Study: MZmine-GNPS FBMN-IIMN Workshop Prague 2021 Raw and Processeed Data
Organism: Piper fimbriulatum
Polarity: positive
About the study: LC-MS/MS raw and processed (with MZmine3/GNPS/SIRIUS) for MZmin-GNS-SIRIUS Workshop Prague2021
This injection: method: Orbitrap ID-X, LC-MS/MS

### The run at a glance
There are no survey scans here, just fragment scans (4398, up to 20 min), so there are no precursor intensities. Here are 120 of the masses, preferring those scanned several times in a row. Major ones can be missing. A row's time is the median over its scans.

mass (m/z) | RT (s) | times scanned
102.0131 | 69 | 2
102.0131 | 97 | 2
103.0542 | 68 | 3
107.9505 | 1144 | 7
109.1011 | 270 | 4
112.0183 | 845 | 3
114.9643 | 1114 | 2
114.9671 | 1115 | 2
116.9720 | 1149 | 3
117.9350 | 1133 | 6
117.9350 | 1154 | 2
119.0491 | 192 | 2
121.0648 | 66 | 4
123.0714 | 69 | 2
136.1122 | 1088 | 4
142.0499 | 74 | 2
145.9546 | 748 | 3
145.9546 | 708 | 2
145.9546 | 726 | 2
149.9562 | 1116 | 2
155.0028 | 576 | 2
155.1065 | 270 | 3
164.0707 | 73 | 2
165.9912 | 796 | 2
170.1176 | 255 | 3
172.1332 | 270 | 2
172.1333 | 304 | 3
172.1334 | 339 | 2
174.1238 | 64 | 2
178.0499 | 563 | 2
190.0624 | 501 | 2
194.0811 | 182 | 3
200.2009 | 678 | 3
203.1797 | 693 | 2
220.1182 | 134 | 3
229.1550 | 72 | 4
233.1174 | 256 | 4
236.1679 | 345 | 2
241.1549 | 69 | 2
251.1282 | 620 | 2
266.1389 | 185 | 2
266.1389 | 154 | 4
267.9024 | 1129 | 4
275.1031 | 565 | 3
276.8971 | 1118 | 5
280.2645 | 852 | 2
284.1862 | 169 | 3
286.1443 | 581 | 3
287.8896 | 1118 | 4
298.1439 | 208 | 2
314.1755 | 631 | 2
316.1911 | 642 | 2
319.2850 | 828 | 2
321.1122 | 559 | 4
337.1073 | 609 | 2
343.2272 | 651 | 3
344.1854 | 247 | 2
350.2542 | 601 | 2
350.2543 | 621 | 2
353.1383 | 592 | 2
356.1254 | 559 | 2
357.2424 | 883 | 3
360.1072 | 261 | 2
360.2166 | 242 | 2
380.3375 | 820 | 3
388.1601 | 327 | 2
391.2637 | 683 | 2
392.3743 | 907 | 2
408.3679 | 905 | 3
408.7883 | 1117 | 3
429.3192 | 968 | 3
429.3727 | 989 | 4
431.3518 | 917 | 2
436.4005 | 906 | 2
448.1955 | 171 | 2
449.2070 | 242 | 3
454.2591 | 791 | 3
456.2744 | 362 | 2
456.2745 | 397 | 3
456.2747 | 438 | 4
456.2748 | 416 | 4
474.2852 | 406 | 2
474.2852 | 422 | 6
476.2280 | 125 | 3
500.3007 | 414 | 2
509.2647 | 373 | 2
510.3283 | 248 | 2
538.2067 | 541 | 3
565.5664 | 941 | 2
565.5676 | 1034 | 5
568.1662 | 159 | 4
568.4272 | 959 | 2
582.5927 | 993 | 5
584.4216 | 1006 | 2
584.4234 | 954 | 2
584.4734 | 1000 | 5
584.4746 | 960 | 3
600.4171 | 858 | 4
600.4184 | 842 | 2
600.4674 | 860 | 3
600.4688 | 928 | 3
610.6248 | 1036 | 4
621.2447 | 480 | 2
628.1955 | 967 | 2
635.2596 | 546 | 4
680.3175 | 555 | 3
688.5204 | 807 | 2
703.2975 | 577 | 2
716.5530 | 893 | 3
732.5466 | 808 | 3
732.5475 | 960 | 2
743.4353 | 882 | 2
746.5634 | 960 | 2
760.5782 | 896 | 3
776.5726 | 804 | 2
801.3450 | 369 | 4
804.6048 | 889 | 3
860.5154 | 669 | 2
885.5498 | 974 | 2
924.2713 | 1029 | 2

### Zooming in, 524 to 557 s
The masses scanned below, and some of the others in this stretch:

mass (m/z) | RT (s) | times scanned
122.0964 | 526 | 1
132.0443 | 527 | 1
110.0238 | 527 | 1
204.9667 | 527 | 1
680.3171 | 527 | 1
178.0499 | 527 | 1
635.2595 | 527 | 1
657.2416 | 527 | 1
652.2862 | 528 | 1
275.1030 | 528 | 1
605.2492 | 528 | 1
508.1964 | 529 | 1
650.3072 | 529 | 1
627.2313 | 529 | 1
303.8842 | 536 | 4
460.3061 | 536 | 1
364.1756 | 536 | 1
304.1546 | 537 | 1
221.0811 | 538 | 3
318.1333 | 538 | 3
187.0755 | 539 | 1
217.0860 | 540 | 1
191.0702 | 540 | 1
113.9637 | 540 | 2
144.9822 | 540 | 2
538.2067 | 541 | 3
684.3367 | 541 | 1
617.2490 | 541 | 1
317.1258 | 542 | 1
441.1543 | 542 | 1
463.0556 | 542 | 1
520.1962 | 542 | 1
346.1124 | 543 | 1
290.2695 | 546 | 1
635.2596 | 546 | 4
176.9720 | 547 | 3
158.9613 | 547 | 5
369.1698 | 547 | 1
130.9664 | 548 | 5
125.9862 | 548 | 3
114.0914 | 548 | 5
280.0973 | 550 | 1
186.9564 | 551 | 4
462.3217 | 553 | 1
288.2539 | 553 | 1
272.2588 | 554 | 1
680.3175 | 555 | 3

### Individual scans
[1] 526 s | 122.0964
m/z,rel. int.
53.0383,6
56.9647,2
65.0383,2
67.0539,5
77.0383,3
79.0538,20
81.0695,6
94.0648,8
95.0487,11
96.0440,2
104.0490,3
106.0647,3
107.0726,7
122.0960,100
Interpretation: Likely formula C8H11N ([M+H]+, ion C8H12N+). Estimated probability 0.93.
Possible structures for C8H11N [M+H]+ (probability):
  2,4,6-Trimethylpyridine, Cc1cc(C)nc(C)c1 (51%)
  2,3,6-trimethylpyridine, Cc1ccc(C)c(C)n1 (6%)
  none of these (43%)
Peak formulas, by exact mass:
  53.0383 C4H5+ (loss of C4H7N)
  65.0383 C5H5+ (loss of C3H7N)
  67.0539 C5H7+ (loss of C3H5N)
  77.0383 C6H5+ (loss of C2H7N)
  79.0538 C6H7+ (loss of C2H5N)
  81.0695 C6H9+ (loss of C2H3N)
  94.0648 C6H8N+ (loss of C2H4)
  106.0647 C7H8N+ (loss of CH4)
  107.0726 C7H9N+•
  122.0960 C8H12N+ (precursor)

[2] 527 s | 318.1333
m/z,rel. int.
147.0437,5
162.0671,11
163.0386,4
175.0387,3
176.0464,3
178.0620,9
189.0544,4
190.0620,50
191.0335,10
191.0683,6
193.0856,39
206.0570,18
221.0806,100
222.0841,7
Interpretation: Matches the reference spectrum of Piperlongumine. Formula C17H19NO5, ion [M+H]+, structure COc1cc(C=CC(=O)N2CCC=CC2=O)cc(OC)c1OC.
Peak formulas, by exact mass:
  147.0437 C9H7O2+ coumaroyl acylium
  162.0671 C10H10O2+•
  163.0386 C9H7O3+ caffeoyl acylium
  175.0387 C10H7O3+ (loss of C7H13NO2)
  189.0544 C11H9O3+ (loss of C6H11NO2)
  190.0620 C11H10O3+•
  191.0335 C10H7O4+ (loss of C7H13NO)
  193.0856 C11H13O3+ (piece *C=Cc1cc(OC)c(OC)c(OC)c1)
  206.0570 C11H10O4+•
  221.0806 C12H13O4+ (piece *C(=O)C=Cc1cc(OC)c(OC)c(OC)c1)

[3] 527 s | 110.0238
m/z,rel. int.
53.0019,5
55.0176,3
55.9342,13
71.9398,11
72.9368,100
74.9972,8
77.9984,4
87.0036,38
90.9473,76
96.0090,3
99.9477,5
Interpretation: Ion formula probably C5H4NO2+. May be an in-source fragment. Much of the strong signal is not assigned to this ion.

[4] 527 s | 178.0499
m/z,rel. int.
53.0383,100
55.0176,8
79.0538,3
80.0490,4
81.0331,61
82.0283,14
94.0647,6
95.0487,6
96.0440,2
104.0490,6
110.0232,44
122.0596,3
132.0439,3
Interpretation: The ion is C9H8NO3+. Estimated probability 1.00.
Peak formulas, by exact mass:
  53.0383 C4H5+ (loss of C5H3NO3)
  55.0176 C3H3O+ (loss of C6H5NO2)
  81.0331 C5H5O+ (loss of C4H3NO2)
  82.0283 C4H4NO+ (loss of C5H4O2)
  94.0647 C6H8N+ (loss of C3O3)
  95.0487 C6H7O+ (loss of C3HNO2)
  104.0490 C7H6N+ (loss of C2H2O3)
  110.0232 C5H4NO2+ (loss of C4H4O)

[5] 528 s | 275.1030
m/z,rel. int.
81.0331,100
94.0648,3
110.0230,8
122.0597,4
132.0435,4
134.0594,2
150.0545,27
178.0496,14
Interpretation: Likely formula C14H14N2O4 ([M+H]+, ion C14H15N2O4+). Estimated probability 0.90.
Peak formulas, by exact mass:
  81.0331 C5H5O+ (loss of C9H10N2O3)
  110.0230 C5H4NO2+ (loss of C9H11NO2)
  122.0597 C7H8NO+ (loss of C7H7NO3)
  150.0545 C8H8NO2+ (loss of C6H7NO2)
  178.0496 C9H8NO3+ (loss of C5H7NO)

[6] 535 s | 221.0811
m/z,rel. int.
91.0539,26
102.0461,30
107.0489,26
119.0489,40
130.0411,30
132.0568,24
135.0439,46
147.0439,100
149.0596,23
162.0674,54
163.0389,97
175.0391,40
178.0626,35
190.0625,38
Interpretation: The ion is C12H13O4+. May be an in-source fragment. Estimated probability 1.00.
Peak formulas, by exact mass:
  91.0539 C7H7+ (loss of C5H6O4)
  102.0461 C8H6+•
  107.0489 C7H7O+ (loss of C5H6O3)
  119.0489 C8H7O+ (loss of C4H6O3)
  130.0411 C9H6O+•
  132.0568 C9H8O+•
  135.0439 C8H7O2+ (loss of C4H6O2)
  147.0439 C9H7O2+ (loss of C3H6O2)
  149.0596 C9H9O2+ (loss of C3H4O2)
  162.0674 C10H10O2+•
  163.0389 C9H7O3+ (loss of C3H6O)
  175.0391 C10H7O3+ (loss of C2H6O)
  178.0626 C10H10O3+•
  190.0625 C11H10O3+•

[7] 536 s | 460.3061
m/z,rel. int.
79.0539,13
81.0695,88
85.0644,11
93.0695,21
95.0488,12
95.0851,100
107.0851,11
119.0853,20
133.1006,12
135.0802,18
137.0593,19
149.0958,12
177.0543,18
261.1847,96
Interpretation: The ion is C27H42NO5+. Estimated probability 1.00.
Peak formulas, by exact mass:
  79.0539 C6H7+
  81.0695 C6H9+
  85.0644 C5H9O+
  93.0695 C7H9+
  95.0488 C6H7O+
  95.0851 C7H11+
  107.0851 C8H11+
  119.0853 C9H11+
  133.1006 C10H13+
  135.0802 C9H11O+
  137.0593 C8H9O2+
  149.0958 C10H13O+
  177.0543 C10H9O3+
  261.1847 C17H25O2+ (loss of C10H17NO3)

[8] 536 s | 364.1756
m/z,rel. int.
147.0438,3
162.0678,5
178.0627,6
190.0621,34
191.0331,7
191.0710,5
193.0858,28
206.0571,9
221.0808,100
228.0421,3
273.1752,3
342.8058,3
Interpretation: The ion is C19H26NO6+. Estimated probability 0.99.
Peak formulas, by exact mass:
  190.0621 C11H10O3+•
  191.0331 C10H7O4+ (loss of C9H19NO2)
  193.0858 C11H13O3+ (loss of C8H13NO3)
  221.0808 C12H13O4+ (loss of C7H13NO2)

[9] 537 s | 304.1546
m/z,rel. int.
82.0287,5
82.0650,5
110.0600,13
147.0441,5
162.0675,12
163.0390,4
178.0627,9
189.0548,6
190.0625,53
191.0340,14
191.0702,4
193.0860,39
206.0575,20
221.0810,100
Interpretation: Level 3: related to the [M+H]+ ion of Cinoctramide, COc1cc(C=CC(=O)N2CCCCCCC2)cc(OC)c1OC, with -C2H6 (-30.0470 Da). So [M+H]+ of C17H21NO4. Treat the relationship as a lead only.
Peak formulas, by exact mass:
  82.0650 C5H8N+
  110.0600 C6H8NO+ (loss of C11H14O3)
  147.0441 C9H7O2+ (loss of C8H15NO2)
  162.0675 C10H10O2+•
  163.0390 C9H7O3+ (loss of C8H15NO)
  189.0548 C11H9O3+ (loss of C6H13NO)
  190.0625 C11H10O3+•
  191.0340 C10H7O4+ (loss of C7H15N)
  191.0702 C11H11O3+ (loss of C6H11NO)
  193.0860 C11H13O3+ (loss of C6H9NO)
  206.0575 C11H10O4+•
  221.0810 C12H13O4+ (loss of C5H9N)

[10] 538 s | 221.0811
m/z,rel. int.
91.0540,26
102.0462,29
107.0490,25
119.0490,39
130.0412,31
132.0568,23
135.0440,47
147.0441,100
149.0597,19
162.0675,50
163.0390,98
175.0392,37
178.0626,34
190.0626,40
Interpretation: The ion is C12H13O4+. May be an in-source fragment. Estimated probability 1.00.
Peak formulas, by exact mass:
  91.0540 C7H7+ (loss of C5H6O4)
  102.0462 C8H6+•
  107.0490 C7H7O+ (loss of C5H6O3)
  119.0490 C8H7O+ (loss of C4H6O3)
  130.0412 C9H6O+•
  132.0568 C9H8O+•
  135.0440 C8H7O2+ (loss of C4H6O2)
  147.0441 C9H7O2+ (loss of C3H6O2)
  149.0597 C9H9O2+ (loss of C3H4O2)
  162.0675 C10H10O2+•
  163.0390 C9H7O3+ (loss of C3H6O)
  175.0392 C10H7O3+ (loss of C2H6O)
  178.0626 C10H10O3+•
  190.0626 C11H10O3+•

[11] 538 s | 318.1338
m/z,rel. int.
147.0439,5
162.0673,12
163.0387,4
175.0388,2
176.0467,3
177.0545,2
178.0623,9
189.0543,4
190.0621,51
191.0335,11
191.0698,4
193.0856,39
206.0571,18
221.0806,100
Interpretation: [M+H]+, C17H19NO5, COc1c(OC)cc(C=CC(=O)N2CCC=CC2=O)cc1OC, Piperlongumine [level 2].
Peak formulas, by exact mass:
  147.0439 C9H7O2+ coumaroyl acylium
  162.0673 C10H10O2+•
  163.0387 C9H7O3+ caffeoyl acylium
  175.0388 C10H7O3+ (loss of C7H13NO2)
  177.0545 C10H9O3+ feruloyl acylium
  189.0543 C11H9O3+ (loss of C6H11NO2)
  190.0621 C11H10O3+•
  191.0335 C10H7O4+ (loss of C7H13NO)
  191.0698 C11H11O3+ (loss of C6H9NO2)
  193.0856 C11H13O3+ (piece *C=Cc1cc(OC)c(OC)c(OC)c1)
  206.0571 C11H10O4+•
  221.0806 C12H13O4+ (piece *C(=O)C=Cc1cc(OC)c(OC)c(OC)c1)

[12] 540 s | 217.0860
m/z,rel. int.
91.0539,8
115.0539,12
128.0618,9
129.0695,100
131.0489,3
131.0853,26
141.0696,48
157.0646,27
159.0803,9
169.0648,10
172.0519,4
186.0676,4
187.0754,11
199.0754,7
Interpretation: The ion is C13H13O3+. Estimated probability 1.00.
Possible structures for C13H14O4 [M+H-H2O]+ (probability):
  OCC1C(CO)C2c3cc4c(cc3C12)OCO4 (12%)
  C=C1COCC1C(O)c1ccc2c(c1)OCO2 (7%)
  C=C1COC(c2ccc3c(c2)OCO3)C1CO (6%)
  OC1c2cc3c(cc2CC2COCC21)OCO3 (in silico) (4%)
  none of these (71%)
Peak formulas, by exact mass:
  91.0539 C7H7+ (loss of C6H6O3)
  115.0539 C9H7+ (loss of C4H6O3)
  129.0695 C10H9+ (loss of C3H4O3)
  131.0853 C10H11+ (loss of C3H2O3)
  141.0696 C11H9+ (loss of C2H4O3)
  157.0646 C11H9O+ (loss of C2H4O2)
  159.0803 C11H11O+ (loss of C2H2O2)
  169.0648 C12H9O+ (loss of CH4O2)
  187.0754 C12H11O2+ (loss of CH2O)
  199.0754 C13H11O2+ (loss of H2O)

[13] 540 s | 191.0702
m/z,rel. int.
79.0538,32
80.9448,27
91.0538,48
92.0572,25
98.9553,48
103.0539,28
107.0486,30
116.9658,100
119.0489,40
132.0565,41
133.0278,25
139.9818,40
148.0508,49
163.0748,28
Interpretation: The ion is C11H11O3+. Estimated probability 1.00.
Peak formulas, by exact mass:
  79.0538 C6H7+ (loss of C5H4O3)
  91.0538 C7H7+ (loss of C4H4O3)
  103.0539 C8H7+ (loss of C3H4O3)
  107.0486 C7H7O+ (loss of C4H4O2)
  119.0489 C8H7O+ (loss of C3H4O2)
  132.0565 C9H8O+•
  133.0278 C8H5O2+ (loss of C3H6O)
  148.0508 C9H8O2+•
  163.0748 C10H11O2+ (loss of CO)

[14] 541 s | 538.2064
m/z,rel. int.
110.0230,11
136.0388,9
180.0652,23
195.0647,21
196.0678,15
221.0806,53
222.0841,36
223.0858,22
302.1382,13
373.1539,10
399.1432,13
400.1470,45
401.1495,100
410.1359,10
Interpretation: Ion formula probably C29H32NO9+. This scan alone may not settle the call.

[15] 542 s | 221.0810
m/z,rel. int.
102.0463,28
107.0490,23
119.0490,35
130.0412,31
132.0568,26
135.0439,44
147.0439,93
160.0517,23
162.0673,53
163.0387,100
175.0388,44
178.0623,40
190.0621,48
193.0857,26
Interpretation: The ion is C12H13O4+. May be an in-source fragment. Estimated probability 1.00.
Peak formulas, by exact mass:
  102.0463 C8H6+•
  107.0490 C7H7O+ (loss of C5H6O3)
  119.0490 C8H7O+ (loss of C4H6O3)
  130.0412 C9H6O+•
  132.0568 C9H8O+•
  135.0439 C8H7O2+ (loss of C4H6O2)
  147.0439 C9H7O2+ (loss of C3H6O2)
  160.0517 C10H8O2+•
  162.0673 C10H10O2+•
  163.0387 C9H7O3+ (loss of C3H6O)
  175.0388 C10H7O3+ (loss of C2H6O)
  178.0623 C10H10O3+•
  190.0621 C11H10O3+•
  193.0857 C11H13O3+ (loss of CO)

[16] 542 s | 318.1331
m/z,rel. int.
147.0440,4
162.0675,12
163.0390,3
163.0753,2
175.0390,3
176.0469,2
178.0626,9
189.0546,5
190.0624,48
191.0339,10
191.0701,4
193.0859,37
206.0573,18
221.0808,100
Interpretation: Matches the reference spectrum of Piperlongumine. Formula C17H19NO5, ion [M+H]+, structure COc1cc(C=CC(=O)N2CCC=CC2=O)cc(OC)c1OC.
Peak formulas, by exact mass:
  147.0440 C9H7O2+ coumaroyl acylium
  162.0675 C10H10O2+•
  163.0390 C9H7O3+ caffeoyl acylium
  163.0753 C10H11O2+ (loss of C7H9NO3)
  175.0390 C10H7O3+ (loss of C7H13NO2)
  189.0546 C11H9O3+ (loss of C6H11NO2)
  190.0624 C11H10O3+•
  191.0339 C10H7O4+ (loss of C7H13NO)
  191.0701 C11H11O3+ (loss of C6H9NO2)
  193.0859 C11H13O3+ (piece *C=Cc1cc(OC)c(OC)c(OC)c1)
  206.0573 C11H10O4+•
  221.0808 C12H13O4+ (piece *C(=O)C=Cc1cc(OC)c(OC)c(OC)c1)

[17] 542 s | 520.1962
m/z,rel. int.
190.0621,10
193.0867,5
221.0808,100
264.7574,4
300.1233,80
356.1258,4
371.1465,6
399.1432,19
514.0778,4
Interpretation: Ion formula probably C29H30NO8+. Another ion of the same compound would help confirm this. Estimated probability 0.83.
Peak formulas, by exact mass:
  221.0808 C12H13O4+
  300.1233 C17H18NO4+
  356.1258 C23H18NO3+ (loss of C6H12O5)
  371.1465 C21H23O6+ (loss of C8H7NO2)
  399.1432 C22H23O7+ (loss of C7H7NO)

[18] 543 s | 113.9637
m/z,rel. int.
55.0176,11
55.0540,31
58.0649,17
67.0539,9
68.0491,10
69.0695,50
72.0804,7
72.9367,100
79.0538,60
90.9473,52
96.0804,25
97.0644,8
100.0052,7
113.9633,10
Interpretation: No confident match or formula.

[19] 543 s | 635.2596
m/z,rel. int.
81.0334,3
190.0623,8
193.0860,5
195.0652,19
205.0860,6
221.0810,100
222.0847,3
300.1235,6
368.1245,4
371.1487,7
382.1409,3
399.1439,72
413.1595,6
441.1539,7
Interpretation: Ion formula probably C34H39N2O10+. Estimated probability 0.74.
Possible structures for C34H38N2O10 [M+H]+ (probability):
  Piplartine-dimer A, COc1cc(C2C(C(=O)N3CCC=CC3=O)C(c3cc(OC)c(OC)c(OC)c3)C2C(=O)N2CCC=CC2=O)cc(OC)c1OC (14%)
  none of these (86%)
Peak formulas, by exact mass:
  193.0860 C11H13O3+
  195.0652 C10H11O4+
  205.0860 C12H13O3+
  221.0810 C12H13O4+
  371.1487 C21H23O6+
  399.1439 C22H23O7+
  413.1595 C23H25O7+
  441.1539 C24H25O8+ (loss of C10H14N2O2)

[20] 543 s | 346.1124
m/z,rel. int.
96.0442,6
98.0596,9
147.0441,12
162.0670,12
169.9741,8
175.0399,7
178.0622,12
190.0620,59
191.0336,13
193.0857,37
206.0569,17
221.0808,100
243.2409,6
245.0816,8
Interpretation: Ion formula probably C18H20NO4S+. Estimated probability 0.59.
Peak formulas, by exact mass:
  96.0442 C5H6NO+
  98.0596 C5H8NO+
  147.0441 C9H7O2+ (loss of C9H13NO2S)
  162.0670 C10H10O2+•
  178.0622 C10H10O3+•
  190.0620 C11H10O3+•
  191.0336 C10H7O4+ (loss of C8H13NS)
  193.0857 C11H13O3+ (loss of C7H7NOS)
  206.0569 C11H10O4+•
  221.0808 C12H13O4+ (loss of C6H7NS)

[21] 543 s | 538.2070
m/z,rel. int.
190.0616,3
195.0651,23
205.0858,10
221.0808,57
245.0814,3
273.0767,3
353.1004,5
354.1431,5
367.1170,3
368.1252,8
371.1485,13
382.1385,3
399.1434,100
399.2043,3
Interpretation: The ion is C29H32NO9+. Estimated probability 0.90.
Peak formulas, by exact mass:
  195.0651 C10H11O4+
  205.0858 C12H13O3+
  221.0808 C12H13O4+
  353.1004 C20H17O6+ (loss of C9H15NO3)
  371.1485 C21H23O6+ (loss of C8H9NO3)
  399.1434 C22H23O7+ (loss of C7H9NO2)

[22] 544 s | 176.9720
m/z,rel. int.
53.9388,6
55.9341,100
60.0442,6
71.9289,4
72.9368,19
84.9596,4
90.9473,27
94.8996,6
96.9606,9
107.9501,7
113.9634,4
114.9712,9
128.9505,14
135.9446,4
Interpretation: Likely inorganic or metal-containing ion. Estimated probability 0.80.

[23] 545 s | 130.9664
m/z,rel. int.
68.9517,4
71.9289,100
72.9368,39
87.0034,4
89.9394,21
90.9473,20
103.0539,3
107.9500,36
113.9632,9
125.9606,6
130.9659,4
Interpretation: Likely inorganic or metal-containing ion. Estimated probability 0.80.

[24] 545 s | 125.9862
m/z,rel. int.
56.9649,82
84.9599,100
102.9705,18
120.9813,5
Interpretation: Probably not a sample metabolite as such: calcium adduct ion, CaC3H4NO2+. Estimated probability 0.65.

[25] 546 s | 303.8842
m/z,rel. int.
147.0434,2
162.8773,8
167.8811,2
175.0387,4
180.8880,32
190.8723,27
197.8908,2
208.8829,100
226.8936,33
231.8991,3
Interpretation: Likely inorganic or metal-containing ion. Estimated probability 0.80.

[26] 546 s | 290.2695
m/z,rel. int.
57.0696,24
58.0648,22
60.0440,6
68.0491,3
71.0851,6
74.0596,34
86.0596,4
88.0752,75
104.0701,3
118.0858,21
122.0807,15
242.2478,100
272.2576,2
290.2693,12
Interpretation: The ion is C16H36NO3+. Estimated probability 0.99.
Peak formulas, by exact mass:
  57.0696 C4H9+
  58.0648 C3H8N+
  60.0440 C2H6NO+
  71.0851 C5H11+
  74.0596 C3H8NO+
  86.0596 C4H8NO+
  88.0752 C4H10NO+
  118.0858 C5H12NO2+ (loss of C11H24O)
  122.0807 C4H12NO3+ (loss of C12H24)
  242.2478 C15H32NO+ (loss of CH4O2)
  290.2693 C16H36NO3+ (precursor)

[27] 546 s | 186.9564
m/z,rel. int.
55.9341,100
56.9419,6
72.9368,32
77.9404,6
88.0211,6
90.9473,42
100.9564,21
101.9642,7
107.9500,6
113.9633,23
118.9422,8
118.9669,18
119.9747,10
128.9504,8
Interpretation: Likely inorganic or metal-containing ion. Estimated probability 0.80.

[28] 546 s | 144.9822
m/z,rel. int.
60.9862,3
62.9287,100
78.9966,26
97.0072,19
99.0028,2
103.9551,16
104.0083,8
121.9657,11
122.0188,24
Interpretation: Likely inorganic or metal-containing ion. Estimated probability 0.80.

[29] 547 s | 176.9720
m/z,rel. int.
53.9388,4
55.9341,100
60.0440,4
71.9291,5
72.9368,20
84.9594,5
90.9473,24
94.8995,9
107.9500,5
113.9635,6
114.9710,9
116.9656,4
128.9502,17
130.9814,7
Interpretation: Likely inorganic or metal-containing ion. Estimated probability 0.80.

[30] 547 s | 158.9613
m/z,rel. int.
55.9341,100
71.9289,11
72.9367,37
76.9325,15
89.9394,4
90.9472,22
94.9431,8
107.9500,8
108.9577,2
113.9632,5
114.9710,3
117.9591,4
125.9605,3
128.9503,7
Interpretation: Likely salt cluster ion. Estimated probability 0.80.

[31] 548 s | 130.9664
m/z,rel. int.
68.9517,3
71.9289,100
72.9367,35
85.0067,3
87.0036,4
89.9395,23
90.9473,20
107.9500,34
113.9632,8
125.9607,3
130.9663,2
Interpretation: Likely inorganic or metal-containing ion. Estimated probability 0.80.

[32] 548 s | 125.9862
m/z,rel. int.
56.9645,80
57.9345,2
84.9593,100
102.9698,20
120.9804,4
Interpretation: Probably not a sample metabolite as such: calcium adduct ion, CaC3H4NO2+. Estimated probability 0.65.

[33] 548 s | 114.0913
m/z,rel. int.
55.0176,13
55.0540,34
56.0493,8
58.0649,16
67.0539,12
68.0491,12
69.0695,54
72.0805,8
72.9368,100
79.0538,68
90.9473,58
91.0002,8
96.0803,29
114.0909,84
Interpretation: Likely formula C6H11NO ([M+H]+, ion C6H12NO+). Estimated probability 0.79.
Possible structures (probability):
  Caprolactam, OC1=NCCCCC1 as [M+H]+ (12%)
  Aminocaproic acid, NCCCCCC(=O)O as [M+H-H2O]+ (4%)
  Leucine, CC(C)CC(N)C(=O)O as [M+H-H2O]+ (4%)
  3-iminohexan-2-one, CCCC(=N)C(C)=O as [M+H]+ (3%)
  none of these (77%)
Peak formulas, by exact mass:
  55.0176 C3H3O+ (loss of C3H9N)
  55.0540 C4H7+ (loss of C2H5NO)
  56.0493 C3H6N+ (loss of C3H6O)
  58.0649 C3H8N+ (loss of C3H4O)
  67.0539 C5H7+ (loss of CH5NO)
  68.0491 C4H6N+ (loss of C2H6O)
  69.0695 C5H9+ (loss of CH3NO)
  72.0805 C4H10N+ (loss of C2H2O)
  79.0538 C6H7+ (loss of H2O + NH3)
  96.0803 C6H10N+ (loss of H2O)
  114.0909 C6H12NO+ (precursor)

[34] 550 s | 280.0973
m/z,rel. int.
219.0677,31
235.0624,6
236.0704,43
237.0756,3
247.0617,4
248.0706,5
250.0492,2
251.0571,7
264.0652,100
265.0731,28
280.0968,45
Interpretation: Likely formula C17H13NO3 ([M+H]+, ion C17H14NO3+). Estimated probability 0.94.
Possible structures for C17H13NO3 [M+H]+ (probability):
  Aristolactam BII, COc1cc2c3c(cc4ccccc4c3c1OC)N=C2O (22%)
  COc1cc2ccnc3c2c(c1OC)-c1cc(O)ccc1-3 (7%)
  COc1cc2ccnc3c2c(c1OC)-c1c(O)cccc1-3 (4%)
  none of these (67%)
Peak formulas, by exact mass:
  219.0677 C15H9NO+•
  236.0704 C15H10NO2+ (loss of C2H4O)
  248.0706 C16H10NO2+ (loss of CH4O)
  264.0652 C16H10NO3+ (loss of CH4)
  265.0731 C16H11NO3+•
  280.0968 C17H14NO3+ (precursor)

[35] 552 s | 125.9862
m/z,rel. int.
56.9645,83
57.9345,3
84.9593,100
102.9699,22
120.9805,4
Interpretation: Probably not a sample metabolite as such: calcium adduct ion, CaC3H4NO2+. Estimated probability 0.65.

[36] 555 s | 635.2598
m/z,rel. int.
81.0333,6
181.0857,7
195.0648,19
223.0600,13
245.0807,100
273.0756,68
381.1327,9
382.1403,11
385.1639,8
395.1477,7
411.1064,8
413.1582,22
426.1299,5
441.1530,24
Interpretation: Ion formula probably C34H39N2O10+. Estimated probability 0.68.
Possible structures for C34H38N2O10 [M+H]+ (probability):
  Piplartine-dimer A, COc1cc(C2C(C(=O)N3CCC=CC3=O)C(c3cc(OC)c(OC)c(OC)c3)C2C(=O)N2CCC=CC2=O)cc(OC)c1OC (35%)
  none of these (65%)
Peak formulas, by exact mass:
  81.0333 C5H5O+
  181.0857 C10H13O3+
  195.0648 C10H11O4+
  223.0600 C11H11O5+
  245.0807 C14H13O4+
  273.0756 C15H13O5+
  381.1327 C22H21O6+
  382.1403 C22H22O6+•
  385.1639 C22H25O6+
  395.1477 C23H23O6+
  411.1064 C22H19O8+
  413.1582 C23H25O7+
  441.1530 C24H25O8+ (loss of C10H14N2O2)

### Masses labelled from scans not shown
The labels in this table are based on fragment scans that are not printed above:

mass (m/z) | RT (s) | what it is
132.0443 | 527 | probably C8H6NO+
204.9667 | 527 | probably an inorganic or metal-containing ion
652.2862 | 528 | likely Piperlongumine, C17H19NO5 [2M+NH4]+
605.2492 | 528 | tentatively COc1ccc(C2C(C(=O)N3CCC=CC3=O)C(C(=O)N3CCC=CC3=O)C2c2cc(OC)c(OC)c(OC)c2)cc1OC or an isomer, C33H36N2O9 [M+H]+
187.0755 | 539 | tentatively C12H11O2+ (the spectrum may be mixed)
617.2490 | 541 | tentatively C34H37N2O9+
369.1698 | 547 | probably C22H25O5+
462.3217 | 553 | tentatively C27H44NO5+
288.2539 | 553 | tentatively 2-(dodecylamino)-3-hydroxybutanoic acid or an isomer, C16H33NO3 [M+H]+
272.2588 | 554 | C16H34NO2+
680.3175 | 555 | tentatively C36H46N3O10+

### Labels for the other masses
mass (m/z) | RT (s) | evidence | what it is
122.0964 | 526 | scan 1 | probably C8H11N [M+H]+
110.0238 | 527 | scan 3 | tentatively C5H4NO2+ (the spectrum may be mixed)
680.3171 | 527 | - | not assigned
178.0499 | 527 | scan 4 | C9H8NO3+
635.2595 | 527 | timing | probably [2M+H]+ of the molecule that gives 652.2862 (likely Piperlongumine)
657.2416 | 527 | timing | probably [2M+Na]+ of the molecule that gives 652.2862 (likely Piperlongumine)
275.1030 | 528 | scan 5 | probably C14H14N2O4 [M+H]+
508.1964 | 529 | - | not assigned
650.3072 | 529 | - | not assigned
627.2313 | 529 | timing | probably [M+Na]+ of the molecule that gives 605.2492 (C33H36N2O9)
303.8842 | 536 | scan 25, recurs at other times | probably an inorganic or metal-containing ion (perhaps background, or a peak's tail)
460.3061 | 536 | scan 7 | C27H42NO5+
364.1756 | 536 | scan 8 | C19H26NO6+
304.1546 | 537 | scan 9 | probably C17H21NO4 [M+H]+
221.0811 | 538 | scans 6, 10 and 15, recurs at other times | C12H13O4+ (perhaps background, or a peak's tail)
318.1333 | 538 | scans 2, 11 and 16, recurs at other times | putatively Piperlongumine, C17H19NO5 [M+H]+ (perhaps background, or a peak's tail)
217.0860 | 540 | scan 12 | C13H13O3+
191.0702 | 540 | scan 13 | C11H11O3+
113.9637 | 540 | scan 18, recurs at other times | not assigned (perhaps background, or a peak's tail)
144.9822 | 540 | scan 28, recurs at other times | probably an inorganic or metal-containing ion (perhaps background, or a peak's tail)
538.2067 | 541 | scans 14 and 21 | tentatively C29H32NO9+
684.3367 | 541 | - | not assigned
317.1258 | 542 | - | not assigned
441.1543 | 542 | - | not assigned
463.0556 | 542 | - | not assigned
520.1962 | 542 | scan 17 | tentatively C29H30NO8+
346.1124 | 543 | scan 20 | tentatively C18H20NO4S+
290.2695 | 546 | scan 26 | C16H36NO3+
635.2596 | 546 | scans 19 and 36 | tentatively C34H39N2O10+
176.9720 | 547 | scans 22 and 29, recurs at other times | probably an inorganic or metal-containing ion (perhaps background, or a peak's tail)
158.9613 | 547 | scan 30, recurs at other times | probably a salt cluster ion (perhaps background, or a peak's tail)
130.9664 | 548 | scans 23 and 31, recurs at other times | probably an inorganic or metal-containing ion (perhaps background, or a peak's tail)
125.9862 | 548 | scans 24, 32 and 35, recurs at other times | probably a calcium adduct ion (perhaps background, or a peak's tail)
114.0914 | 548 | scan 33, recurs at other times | probably C6H11NO [M+H]+ (perhaps background, or a peak's tail)
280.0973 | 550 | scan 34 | probably C17H13NO3 [M+H]+
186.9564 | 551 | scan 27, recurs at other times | probably an inorganic or metal-containing ion (perhaps background, or a peak's tail)

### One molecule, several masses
- At 528 s, 3 masses probably come from one molecule, likely Piperlongumine (C17H19NO5): 652.2862 [2M+NH4]+, 635.2595 [2M+H]+ and 657.2416 [2M+Na]+.
- At 528 s, 2 masses probably come from one molecule, tentatively COc1ccc(C2C(C(=O)N3CCC=CC3=O)C(C(=O)N3CCC=CC3=O)C2c2cc(OC)c(OC)c(OC)c2)cc1OC or an isomer (C33H36N2O9): 605.2492 [M+H]+ and 627.2313 [M+Na]+.